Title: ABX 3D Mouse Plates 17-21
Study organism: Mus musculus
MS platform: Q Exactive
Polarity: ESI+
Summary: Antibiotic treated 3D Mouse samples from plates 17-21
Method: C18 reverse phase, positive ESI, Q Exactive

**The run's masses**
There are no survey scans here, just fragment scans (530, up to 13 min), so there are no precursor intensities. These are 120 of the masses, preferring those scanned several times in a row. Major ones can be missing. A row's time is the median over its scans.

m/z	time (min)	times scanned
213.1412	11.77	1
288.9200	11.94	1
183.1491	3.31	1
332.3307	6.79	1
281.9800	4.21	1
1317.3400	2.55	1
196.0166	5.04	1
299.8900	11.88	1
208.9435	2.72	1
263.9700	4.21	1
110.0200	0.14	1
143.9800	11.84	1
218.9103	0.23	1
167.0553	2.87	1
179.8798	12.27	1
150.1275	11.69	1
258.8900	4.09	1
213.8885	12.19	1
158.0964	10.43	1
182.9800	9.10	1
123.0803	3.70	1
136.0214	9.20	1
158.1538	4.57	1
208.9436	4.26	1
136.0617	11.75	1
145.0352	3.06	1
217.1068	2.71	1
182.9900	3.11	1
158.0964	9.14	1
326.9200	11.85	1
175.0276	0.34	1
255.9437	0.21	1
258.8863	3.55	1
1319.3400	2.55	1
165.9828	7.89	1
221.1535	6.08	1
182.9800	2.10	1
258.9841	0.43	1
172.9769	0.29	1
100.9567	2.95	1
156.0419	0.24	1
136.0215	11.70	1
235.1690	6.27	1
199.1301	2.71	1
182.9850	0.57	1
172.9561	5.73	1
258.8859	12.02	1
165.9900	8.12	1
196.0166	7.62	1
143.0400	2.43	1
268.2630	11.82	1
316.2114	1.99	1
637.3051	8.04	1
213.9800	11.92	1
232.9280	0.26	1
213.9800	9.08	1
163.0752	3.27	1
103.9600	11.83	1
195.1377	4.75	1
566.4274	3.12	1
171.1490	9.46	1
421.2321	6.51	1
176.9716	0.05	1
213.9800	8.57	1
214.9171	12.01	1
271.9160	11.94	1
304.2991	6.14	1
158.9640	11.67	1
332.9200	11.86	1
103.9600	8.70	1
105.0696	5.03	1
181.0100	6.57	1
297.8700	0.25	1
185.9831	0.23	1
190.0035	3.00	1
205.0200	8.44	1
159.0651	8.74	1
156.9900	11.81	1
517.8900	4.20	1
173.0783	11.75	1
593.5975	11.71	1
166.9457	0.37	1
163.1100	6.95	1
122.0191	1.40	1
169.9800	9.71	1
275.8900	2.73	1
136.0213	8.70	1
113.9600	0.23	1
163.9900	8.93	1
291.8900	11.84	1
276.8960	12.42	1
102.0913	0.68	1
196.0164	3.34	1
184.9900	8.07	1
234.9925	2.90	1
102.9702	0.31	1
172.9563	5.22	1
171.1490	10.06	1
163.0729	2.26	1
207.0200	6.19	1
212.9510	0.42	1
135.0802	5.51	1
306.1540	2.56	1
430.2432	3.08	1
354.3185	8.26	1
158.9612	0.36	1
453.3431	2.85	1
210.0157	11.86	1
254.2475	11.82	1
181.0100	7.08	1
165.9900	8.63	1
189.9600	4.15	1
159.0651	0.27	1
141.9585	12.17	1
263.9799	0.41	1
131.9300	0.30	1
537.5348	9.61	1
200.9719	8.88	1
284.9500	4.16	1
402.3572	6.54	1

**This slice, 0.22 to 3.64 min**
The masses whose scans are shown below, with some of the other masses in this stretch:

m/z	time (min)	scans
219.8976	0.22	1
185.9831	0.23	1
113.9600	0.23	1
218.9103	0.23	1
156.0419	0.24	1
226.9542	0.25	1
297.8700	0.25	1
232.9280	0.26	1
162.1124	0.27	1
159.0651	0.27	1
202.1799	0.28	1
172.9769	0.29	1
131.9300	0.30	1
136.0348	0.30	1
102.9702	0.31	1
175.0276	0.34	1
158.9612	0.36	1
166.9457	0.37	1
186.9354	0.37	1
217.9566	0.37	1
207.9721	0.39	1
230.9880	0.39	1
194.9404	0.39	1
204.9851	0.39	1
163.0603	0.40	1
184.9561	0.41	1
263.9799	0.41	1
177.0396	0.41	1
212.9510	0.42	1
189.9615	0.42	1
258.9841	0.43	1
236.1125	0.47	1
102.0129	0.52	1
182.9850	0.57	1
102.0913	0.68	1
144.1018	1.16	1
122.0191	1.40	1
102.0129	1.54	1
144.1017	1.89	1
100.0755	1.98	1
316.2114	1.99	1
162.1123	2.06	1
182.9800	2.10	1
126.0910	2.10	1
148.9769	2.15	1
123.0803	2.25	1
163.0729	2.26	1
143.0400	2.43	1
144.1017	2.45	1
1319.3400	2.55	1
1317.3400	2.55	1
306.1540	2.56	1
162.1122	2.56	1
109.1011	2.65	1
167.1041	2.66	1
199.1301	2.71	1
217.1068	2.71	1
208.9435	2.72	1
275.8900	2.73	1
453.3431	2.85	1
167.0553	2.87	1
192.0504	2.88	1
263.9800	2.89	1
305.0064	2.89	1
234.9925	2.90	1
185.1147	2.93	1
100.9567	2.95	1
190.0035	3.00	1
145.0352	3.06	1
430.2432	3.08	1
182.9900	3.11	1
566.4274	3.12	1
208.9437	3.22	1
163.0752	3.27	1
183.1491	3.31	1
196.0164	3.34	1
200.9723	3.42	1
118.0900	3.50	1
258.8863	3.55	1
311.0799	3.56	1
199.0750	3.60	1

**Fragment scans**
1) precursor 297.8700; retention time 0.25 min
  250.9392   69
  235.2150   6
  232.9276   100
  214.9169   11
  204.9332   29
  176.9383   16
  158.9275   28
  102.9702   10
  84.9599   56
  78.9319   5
Likely inorganic or metal-containing ion. (p = 0.80)

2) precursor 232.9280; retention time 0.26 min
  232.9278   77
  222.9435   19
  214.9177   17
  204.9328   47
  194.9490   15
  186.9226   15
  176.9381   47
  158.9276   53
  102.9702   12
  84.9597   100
Likely inorganic or metal-containing ion. (p = 0.80)

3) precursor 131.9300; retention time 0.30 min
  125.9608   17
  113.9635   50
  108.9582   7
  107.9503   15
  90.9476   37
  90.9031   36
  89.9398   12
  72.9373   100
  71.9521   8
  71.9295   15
Likely inorganic or metal-containing ion. (p = 0.80)

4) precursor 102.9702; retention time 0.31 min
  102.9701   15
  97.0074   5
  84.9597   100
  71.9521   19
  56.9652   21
Likely inorganic or metal-containing ion. (p = 0.80)

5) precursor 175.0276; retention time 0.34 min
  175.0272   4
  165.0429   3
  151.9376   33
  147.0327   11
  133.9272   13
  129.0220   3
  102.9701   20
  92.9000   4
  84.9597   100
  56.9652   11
Likely inorganic or metal-containing ion. (p = 0.80)

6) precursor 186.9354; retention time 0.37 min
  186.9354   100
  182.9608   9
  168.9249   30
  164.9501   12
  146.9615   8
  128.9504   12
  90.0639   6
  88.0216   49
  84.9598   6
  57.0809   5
Likely inorganic or metal-containing ion. (p = 0.65)

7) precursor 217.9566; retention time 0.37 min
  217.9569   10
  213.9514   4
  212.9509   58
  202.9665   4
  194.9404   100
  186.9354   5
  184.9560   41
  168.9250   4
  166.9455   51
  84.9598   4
Likely inorganic or metal-containing ion. (p = 0.80)

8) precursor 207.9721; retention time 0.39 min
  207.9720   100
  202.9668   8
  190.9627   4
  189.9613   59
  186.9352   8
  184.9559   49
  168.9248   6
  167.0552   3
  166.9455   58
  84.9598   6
Likely inorganic or metal-containing ion. (p = 0.80)

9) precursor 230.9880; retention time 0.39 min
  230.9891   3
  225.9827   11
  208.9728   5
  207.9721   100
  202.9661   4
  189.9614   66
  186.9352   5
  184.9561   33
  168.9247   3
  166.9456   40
Likely inorganic or metal-containing ion. (p = 0.80)

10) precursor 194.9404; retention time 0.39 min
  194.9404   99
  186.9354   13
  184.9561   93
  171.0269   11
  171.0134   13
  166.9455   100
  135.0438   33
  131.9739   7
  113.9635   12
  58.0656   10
Neutral losses: CO to 166.9455. No formula scored well. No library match.

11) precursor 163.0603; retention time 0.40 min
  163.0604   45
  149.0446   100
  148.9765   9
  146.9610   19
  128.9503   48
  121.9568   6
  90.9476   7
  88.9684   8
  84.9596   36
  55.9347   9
Likely siloxane background ion. (p = 0.95)

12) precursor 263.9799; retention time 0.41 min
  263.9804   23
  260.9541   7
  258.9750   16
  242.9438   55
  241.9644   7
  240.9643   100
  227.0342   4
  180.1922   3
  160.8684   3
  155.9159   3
Likely inorganic or metal-containing ion. (p = 0.80)

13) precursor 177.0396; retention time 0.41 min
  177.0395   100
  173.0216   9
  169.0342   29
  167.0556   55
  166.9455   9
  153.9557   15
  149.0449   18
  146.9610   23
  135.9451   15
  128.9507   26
Neutral losses: CO to 149.0449. No formula scored well. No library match.

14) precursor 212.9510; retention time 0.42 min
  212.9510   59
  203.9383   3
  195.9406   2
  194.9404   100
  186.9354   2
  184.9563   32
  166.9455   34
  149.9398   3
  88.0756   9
Likely inorganic or metal-containing ion. (p = 0.80)

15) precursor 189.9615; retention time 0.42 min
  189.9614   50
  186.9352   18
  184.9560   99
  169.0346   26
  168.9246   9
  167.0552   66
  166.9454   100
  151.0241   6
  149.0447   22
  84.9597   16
Likely inorganic or metal-containing ion. (p = 0.80)

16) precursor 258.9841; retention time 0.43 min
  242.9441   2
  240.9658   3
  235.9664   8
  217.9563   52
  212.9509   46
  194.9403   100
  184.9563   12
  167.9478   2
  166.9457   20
Likely inorganic or metal-containing ion. (p = 0.80)

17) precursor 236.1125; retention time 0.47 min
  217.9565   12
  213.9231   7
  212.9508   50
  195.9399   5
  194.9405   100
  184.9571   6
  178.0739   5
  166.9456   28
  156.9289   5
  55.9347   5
Best ion formula, uncertain: C9H18NO6+. Another ion of the same compound would help confirm this. Much of the strong signal is not assigned to this ion.

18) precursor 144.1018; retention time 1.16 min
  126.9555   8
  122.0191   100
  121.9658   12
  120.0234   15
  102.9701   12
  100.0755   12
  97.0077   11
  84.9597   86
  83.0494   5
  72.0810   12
Best ion formula, uncertain: C7H14NO2+. Much of the strong signal is not assigned to this ion.

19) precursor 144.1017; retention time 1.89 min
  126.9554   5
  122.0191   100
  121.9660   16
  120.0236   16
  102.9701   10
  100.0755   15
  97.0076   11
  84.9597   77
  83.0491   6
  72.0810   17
Best ion formula, uncertain: C7H14NO2+. Much of the strong signal is not assigned to this ion.

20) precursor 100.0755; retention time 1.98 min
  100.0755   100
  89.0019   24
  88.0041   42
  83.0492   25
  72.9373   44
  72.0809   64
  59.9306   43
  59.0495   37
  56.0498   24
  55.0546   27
Composition C5H10NO+; not identified further.

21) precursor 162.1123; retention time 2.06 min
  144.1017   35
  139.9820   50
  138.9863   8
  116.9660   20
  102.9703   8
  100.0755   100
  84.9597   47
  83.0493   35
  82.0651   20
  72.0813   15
Composition C7H16NO3+; not identified further. (p = 1.00).
Assigned peaks:
  72.0813 = C4H10N+ loss of C3H6O3
  82.0651 = C5H8N+
  83.0493 = C5H7O+
  100.0755 = C5H10NO+ loss of C2H6O2
  144.1017 = C7H14NO2+ loss of H2O

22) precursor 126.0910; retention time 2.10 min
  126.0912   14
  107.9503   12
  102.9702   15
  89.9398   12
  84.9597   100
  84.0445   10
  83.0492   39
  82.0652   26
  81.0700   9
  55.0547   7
Composition C7H12NO+; not identified further. Much of the strong signal is not assigned to this ion.

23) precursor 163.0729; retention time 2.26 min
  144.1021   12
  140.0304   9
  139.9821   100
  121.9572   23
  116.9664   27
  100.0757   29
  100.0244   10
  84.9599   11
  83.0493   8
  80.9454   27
No formula scored well. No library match.

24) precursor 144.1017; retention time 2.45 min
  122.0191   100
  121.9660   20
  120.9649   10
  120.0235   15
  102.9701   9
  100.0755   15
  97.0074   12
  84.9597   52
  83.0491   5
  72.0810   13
Best ion formula, uncertain: C7H14NO2+. Much of the strong signal is not assigned to this ion.

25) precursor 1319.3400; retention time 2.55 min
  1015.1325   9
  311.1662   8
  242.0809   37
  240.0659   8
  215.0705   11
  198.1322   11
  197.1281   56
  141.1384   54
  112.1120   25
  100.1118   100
No formula scored well. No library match.

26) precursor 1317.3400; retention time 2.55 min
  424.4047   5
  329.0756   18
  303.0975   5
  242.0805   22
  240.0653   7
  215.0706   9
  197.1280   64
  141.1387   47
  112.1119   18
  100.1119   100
No formula scored well. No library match.

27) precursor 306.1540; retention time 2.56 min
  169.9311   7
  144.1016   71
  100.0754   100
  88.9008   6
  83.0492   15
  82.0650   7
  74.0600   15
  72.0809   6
Neutral losses: C6H10O5 to 144.1016. Tentative formulas, best first: C13H24NO7+ 0.89. If C13H24NO7+: fragments: 144.1016 C7H14NO2+, 100.0754 C5H10NO+, 83.0492 C5H7O+, 82.0650 C5H8N+, 74.0600 C3H8NO+, 72.0809 C4H10N+. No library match.

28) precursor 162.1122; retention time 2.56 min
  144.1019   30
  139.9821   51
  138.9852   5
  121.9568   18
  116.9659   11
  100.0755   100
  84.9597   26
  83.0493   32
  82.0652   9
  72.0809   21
Composition C7H16NO3+; not identified further. (p = 1.00).
Assigned peaks:
  72.0809 = C4H10N+ loss of C3H6O3
  82.0652 = C5H8N+
  83.0493 = C5H7O+
  100.0755 = C5H10NO+ loss of C2H6O2
  144.1019 = C7H14NO2+ loss of H2O

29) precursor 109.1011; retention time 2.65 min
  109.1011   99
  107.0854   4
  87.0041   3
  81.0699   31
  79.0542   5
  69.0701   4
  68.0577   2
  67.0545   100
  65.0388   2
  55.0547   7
Composition C8H13+; not identified further. (p = 1.00).
Assigned peaks:
  55.0547 = C4H7+ loss of C4H6
  67.0545 = C5H7+ loss of C3H6
  69.0701 = C5H9+ loss of C3H4
  79.0542 = C6H7+ loss of C2H6
  81.0699 = C6H9+ loss of C2H4
  109.1011 = precursor

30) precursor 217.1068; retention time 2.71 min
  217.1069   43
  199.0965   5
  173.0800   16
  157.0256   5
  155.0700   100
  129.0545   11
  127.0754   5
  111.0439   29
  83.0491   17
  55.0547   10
Likely formula C10H16O5 ([M+H]+, ion C10H17O5+). (p = 0.88).
Assigned peaks:
  55.0547 = C4H7+ loss of C6H10O5
  83.0491 = C5H7O+ loss of C5H10O4
  111.0439 = C6H7O2+ loss of C4H10O3
  127.0754 = C7H11O2+ loss of C3H6O3
  129.0545 = C6H9O3+ loss of C4H8O2
  155.0700 = C8H11O3+ loss of C2H6O2
  173.0800 = C8H13O4+ loss of C2H4O
  199.0965 = C10H15O4+ loss of H2O
  217.1069 = precursor

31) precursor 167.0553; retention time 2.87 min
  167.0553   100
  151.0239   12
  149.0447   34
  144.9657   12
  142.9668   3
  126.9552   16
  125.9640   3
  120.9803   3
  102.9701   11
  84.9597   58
Best ion formula, uncertain: C5H11O6+. The call may need more than this one scan.

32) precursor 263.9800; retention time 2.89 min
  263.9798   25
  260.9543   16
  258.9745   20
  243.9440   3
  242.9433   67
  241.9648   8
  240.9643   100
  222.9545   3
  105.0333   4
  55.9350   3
Likely inorganic or metal-containing ion. (p = 0.80)

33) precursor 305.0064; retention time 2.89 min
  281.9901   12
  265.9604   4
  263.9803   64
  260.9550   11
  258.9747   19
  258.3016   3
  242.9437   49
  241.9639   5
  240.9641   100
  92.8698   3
Likely inorganic or metal-containing ion. (p = 0.80)

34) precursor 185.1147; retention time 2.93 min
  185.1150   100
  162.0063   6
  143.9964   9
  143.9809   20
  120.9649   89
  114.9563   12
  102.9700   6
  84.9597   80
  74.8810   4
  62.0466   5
Likely inorganic or metal-containing ion. (p = 0.80)

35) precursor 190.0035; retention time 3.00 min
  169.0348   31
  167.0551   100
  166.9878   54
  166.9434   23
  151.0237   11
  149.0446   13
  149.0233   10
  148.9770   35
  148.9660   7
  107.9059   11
Likely inorganic or metal-containing ion. (p = 0.80)

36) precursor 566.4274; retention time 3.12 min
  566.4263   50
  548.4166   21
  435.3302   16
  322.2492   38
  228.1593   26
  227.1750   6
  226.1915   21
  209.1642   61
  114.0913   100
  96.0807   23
[M+H]+ of C30H55N5O5; best candidate, uncertain: O=C1CCCCCNC(=O)CCCCCNC(=O)CCCCCNC(=O)CCCCCNC(=O)CCCCCN1. (p = 0.57).
Structure candidates for C30H55N5O5 [M+H]+, most likely first:
  O=C1CCCCCNC(=O)CCCCCNC(=O)CCCCCNC(=O)CCCCCNC(=O)CCCCCN1 (57%)
  none of these (43%)
Assigned peaks:
  96.0807 = C6H10N+
  114.0913 = C6H12NO+
  209.1642 = C12H21N2O+
  226.1915 = C12H24N3O+
  227.1750 = C12H23N2O2+
  228.1593 = C12H22NO3+
  322.2492 = C18H32N3O2+
  548.4166 = C30H54N5O4+ loss of H2O
  566.4263 = precursor

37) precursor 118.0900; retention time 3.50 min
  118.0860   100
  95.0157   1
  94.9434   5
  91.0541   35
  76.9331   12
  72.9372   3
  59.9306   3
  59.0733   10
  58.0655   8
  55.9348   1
No formula scored well. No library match.

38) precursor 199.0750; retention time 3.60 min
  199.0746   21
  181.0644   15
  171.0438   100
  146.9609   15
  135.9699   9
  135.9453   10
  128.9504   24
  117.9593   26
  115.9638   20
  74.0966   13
Likely formula C13H10O2 ([M+H]+, ion C13H11O2+). (p = 0.71).
Assigned peaks:
  171.0438 = C11H7O2+ loss of C2H4
  181.0644 = C13H9O+ loss of H2O
  199.0746 = precursor

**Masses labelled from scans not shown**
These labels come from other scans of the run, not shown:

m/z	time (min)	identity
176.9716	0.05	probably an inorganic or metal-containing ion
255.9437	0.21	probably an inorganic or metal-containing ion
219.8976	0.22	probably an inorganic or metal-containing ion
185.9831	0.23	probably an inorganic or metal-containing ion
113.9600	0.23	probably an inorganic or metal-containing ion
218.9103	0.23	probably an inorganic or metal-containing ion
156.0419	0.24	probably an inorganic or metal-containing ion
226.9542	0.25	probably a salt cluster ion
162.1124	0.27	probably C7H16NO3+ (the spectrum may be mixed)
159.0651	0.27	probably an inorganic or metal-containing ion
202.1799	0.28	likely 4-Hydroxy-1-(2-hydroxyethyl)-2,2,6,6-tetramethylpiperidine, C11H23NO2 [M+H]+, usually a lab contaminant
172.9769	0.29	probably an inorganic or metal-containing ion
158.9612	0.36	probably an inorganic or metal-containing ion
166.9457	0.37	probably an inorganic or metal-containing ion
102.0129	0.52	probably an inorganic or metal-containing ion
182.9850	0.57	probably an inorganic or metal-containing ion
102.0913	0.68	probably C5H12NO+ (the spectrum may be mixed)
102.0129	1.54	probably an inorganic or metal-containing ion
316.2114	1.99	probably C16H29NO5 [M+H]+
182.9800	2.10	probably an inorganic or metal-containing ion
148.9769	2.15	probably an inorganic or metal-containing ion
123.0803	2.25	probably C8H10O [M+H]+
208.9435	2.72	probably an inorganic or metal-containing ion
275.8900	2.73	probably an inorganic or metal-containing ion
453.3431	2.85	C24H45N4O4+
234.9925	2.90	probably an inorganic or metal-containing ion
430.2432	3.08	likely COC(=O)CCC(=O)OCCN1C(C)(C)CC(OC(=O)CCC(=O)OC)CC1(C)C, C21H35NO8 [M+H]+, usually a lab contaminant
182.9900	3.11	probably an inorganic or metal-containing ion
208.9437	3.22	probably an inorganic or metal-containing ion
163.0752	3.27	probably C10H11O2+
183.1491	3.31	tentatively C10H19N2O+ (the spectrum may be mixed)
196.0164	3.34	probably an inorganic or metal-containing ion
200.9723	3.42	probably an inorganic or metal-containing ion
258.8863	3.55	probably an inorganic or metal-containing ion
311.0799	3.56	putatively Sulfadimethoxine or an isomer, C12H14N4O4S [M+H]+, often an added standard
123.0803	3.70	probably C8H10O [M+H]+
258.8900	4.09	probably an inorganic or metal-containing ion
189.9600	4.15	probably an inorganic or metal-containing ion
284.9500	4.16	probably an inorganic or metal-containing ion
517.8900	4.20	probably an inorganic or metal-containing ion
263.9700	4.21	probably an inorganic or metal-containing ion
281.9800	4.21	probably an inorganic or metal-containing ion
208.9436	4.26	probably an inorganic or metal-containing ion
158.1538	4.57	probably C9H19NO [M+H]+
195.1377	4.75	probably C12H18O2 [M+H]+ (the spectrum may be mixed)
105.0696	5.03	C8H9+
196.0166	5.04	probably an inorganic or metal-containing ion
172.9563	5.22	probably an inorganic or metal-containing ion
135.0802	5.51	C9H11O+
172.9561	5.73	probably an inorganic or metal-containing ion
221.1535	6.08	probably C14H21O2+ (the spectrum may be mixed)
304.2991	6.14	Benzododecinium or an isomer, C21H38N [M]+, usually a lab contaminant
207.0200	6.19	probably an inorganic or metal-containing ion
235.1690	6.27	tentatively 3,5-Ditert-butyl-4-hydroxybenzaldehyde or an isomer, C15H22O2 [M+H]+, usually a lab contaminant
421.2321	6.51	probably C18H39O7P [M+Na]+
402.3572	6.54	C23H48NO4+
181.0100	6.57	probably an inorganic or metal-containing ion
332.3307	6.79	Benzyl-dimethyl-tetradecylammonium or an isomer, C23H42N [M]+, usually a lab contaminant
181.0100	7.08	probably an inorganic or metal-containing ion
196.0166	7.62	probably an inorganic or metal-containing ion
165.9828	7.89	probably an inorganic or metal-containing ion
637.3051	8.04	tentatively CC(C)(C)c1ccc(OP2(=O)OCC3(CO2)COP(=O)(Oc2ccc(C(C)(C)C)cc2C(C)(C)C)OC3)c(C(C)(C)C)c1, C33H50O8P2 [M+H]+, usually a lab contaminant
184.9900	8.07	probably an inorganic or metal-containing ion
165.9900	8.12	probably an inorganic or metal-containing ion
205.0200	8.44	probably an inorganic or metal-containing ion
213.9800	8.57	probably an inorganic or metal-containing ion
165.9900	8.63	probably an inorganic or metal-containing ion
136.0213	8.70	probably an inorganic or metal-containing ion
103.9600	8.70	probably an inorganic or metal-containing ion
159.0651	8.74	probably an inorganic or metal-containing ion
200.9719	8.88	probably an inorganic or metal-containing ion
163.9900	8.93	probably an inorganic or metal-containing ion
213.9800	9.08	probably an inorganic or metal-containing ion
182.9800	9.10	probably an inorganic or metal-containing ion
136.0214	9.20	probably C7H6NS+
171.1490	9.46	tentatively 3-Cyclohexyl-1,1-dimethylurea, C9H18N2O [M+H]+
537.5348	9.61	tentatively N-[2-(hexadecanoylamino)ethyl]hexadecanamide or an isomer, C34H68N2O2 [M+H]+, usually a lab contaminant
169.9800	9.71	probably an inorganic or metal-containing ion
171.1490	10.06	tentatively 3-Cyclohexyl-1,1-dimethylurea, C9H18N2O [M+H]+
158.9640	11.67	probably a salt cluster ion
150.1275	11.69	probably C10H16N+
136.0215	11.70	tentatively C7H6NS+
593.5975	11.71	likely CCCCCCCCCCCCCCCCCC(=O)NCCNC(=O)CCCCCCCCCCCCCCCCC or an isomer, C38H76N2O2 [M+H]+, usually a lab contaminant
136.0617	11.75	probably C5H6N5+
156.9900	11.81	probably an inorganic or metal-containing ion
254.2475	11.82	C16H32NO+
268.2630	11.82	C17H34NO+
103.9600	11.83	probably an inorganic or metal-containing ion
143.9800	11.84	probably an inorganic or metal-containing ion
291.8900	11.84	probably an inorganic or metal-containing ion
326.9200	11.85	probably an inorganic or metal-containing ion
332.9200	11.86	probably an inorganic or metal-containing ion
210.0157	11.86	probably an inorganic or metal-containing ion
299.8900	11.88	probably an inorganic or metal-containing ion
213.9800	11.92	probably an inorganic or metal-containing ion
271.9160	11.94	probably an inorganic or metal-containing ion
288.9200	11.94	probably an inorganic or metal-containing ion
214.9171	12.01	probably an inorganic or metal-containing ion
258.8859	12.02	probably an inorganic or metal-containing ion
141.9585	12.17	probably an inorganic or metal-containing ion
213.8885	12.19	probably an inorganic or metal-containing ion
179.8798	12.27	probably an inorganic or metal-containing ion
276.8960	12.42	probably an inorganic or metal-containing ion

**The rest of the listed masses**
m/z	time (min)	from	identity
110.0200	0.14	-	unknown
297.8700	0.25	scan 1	probably an inorganic or metal-containing ion
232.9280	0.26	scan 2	probably an inorganic or metal-containing ion
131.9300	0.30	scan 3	probably an inorganic or metal-containing ion
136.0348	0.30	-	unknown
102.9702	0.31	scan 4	probably an inorganic or metal-containing ion
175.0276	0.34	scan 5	probably an inorganic or metal-containing ion
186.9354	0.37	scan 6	probably an inorganic or metal-containing ion
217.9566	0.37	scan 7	probably an inorganic or metal-containing ion
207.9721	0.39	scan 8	probably an inorganic or metal-containing ion
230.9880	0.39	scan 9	probably an inorganic or metal-containing ion
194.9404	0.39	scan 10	unknown
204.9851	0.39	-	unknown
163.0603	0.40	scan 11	probably a siloxane background ion
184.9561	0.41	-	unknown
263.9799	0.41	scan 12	probably an inorganic or metal-containing ion
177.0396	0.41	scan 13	unknown
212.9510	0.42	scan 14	probably an inorganic or metal-containing ion
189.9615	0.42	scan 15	probably an inorganic or metal-containing ion
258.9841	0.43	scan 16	probably an inorganic or metal-containing ion
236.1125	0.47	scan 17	tentatively C9H18NO6+ (the spectrum may be mixed)
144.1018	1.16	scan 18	tentatively C7H14NO2+ (the spectrum may be mixed)
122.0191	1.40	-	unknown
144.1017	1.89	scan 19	tentatively C7H14NO2+ (the spectrum may be mixed)
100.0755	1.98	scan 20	probably C5H10NO+
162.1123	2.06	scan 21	C7H16NO3+
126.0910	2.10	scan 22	probably C7H12NO+ (the spectrum may be mixed)
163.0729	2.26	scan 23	unknown
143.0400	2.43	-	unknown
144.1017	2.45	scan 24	tentatively C7H14NO2+ (the spectrum may be mixed)
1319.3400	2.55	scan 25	unknown
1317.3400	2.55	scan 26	unknown
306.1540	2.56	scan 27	unknown
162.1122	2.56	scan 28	C7H16NO3+
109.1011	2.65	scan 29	C8H13+
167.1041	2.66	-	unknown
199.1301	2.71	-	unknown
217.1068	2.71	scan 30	probably C10H16O5 [M+H]+
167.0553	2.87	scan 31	tentatively C5H11O6+
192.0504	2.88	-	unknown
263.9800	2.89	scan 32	probably an inorganic or metal-containing ion
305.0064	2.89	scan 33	probably an inorganic or metal-containing ion
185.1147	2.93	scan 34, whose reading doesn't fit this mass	unknown
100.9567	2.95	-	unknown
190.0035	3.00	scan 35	probably an inorganic or metal-containing ion
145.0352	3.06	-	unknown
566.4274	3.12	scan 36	tentatively O=C1CCCCCNC(=O)CCCCCNC(=O)CCCCCNC(=O)CCCCCNC(=O)CCCCCN1, C30H55N5O5 [M+H]+, usually a lab contaminant
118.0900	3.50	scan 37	unknown
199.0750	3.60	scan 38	probably C13H10O2 [M+H]+
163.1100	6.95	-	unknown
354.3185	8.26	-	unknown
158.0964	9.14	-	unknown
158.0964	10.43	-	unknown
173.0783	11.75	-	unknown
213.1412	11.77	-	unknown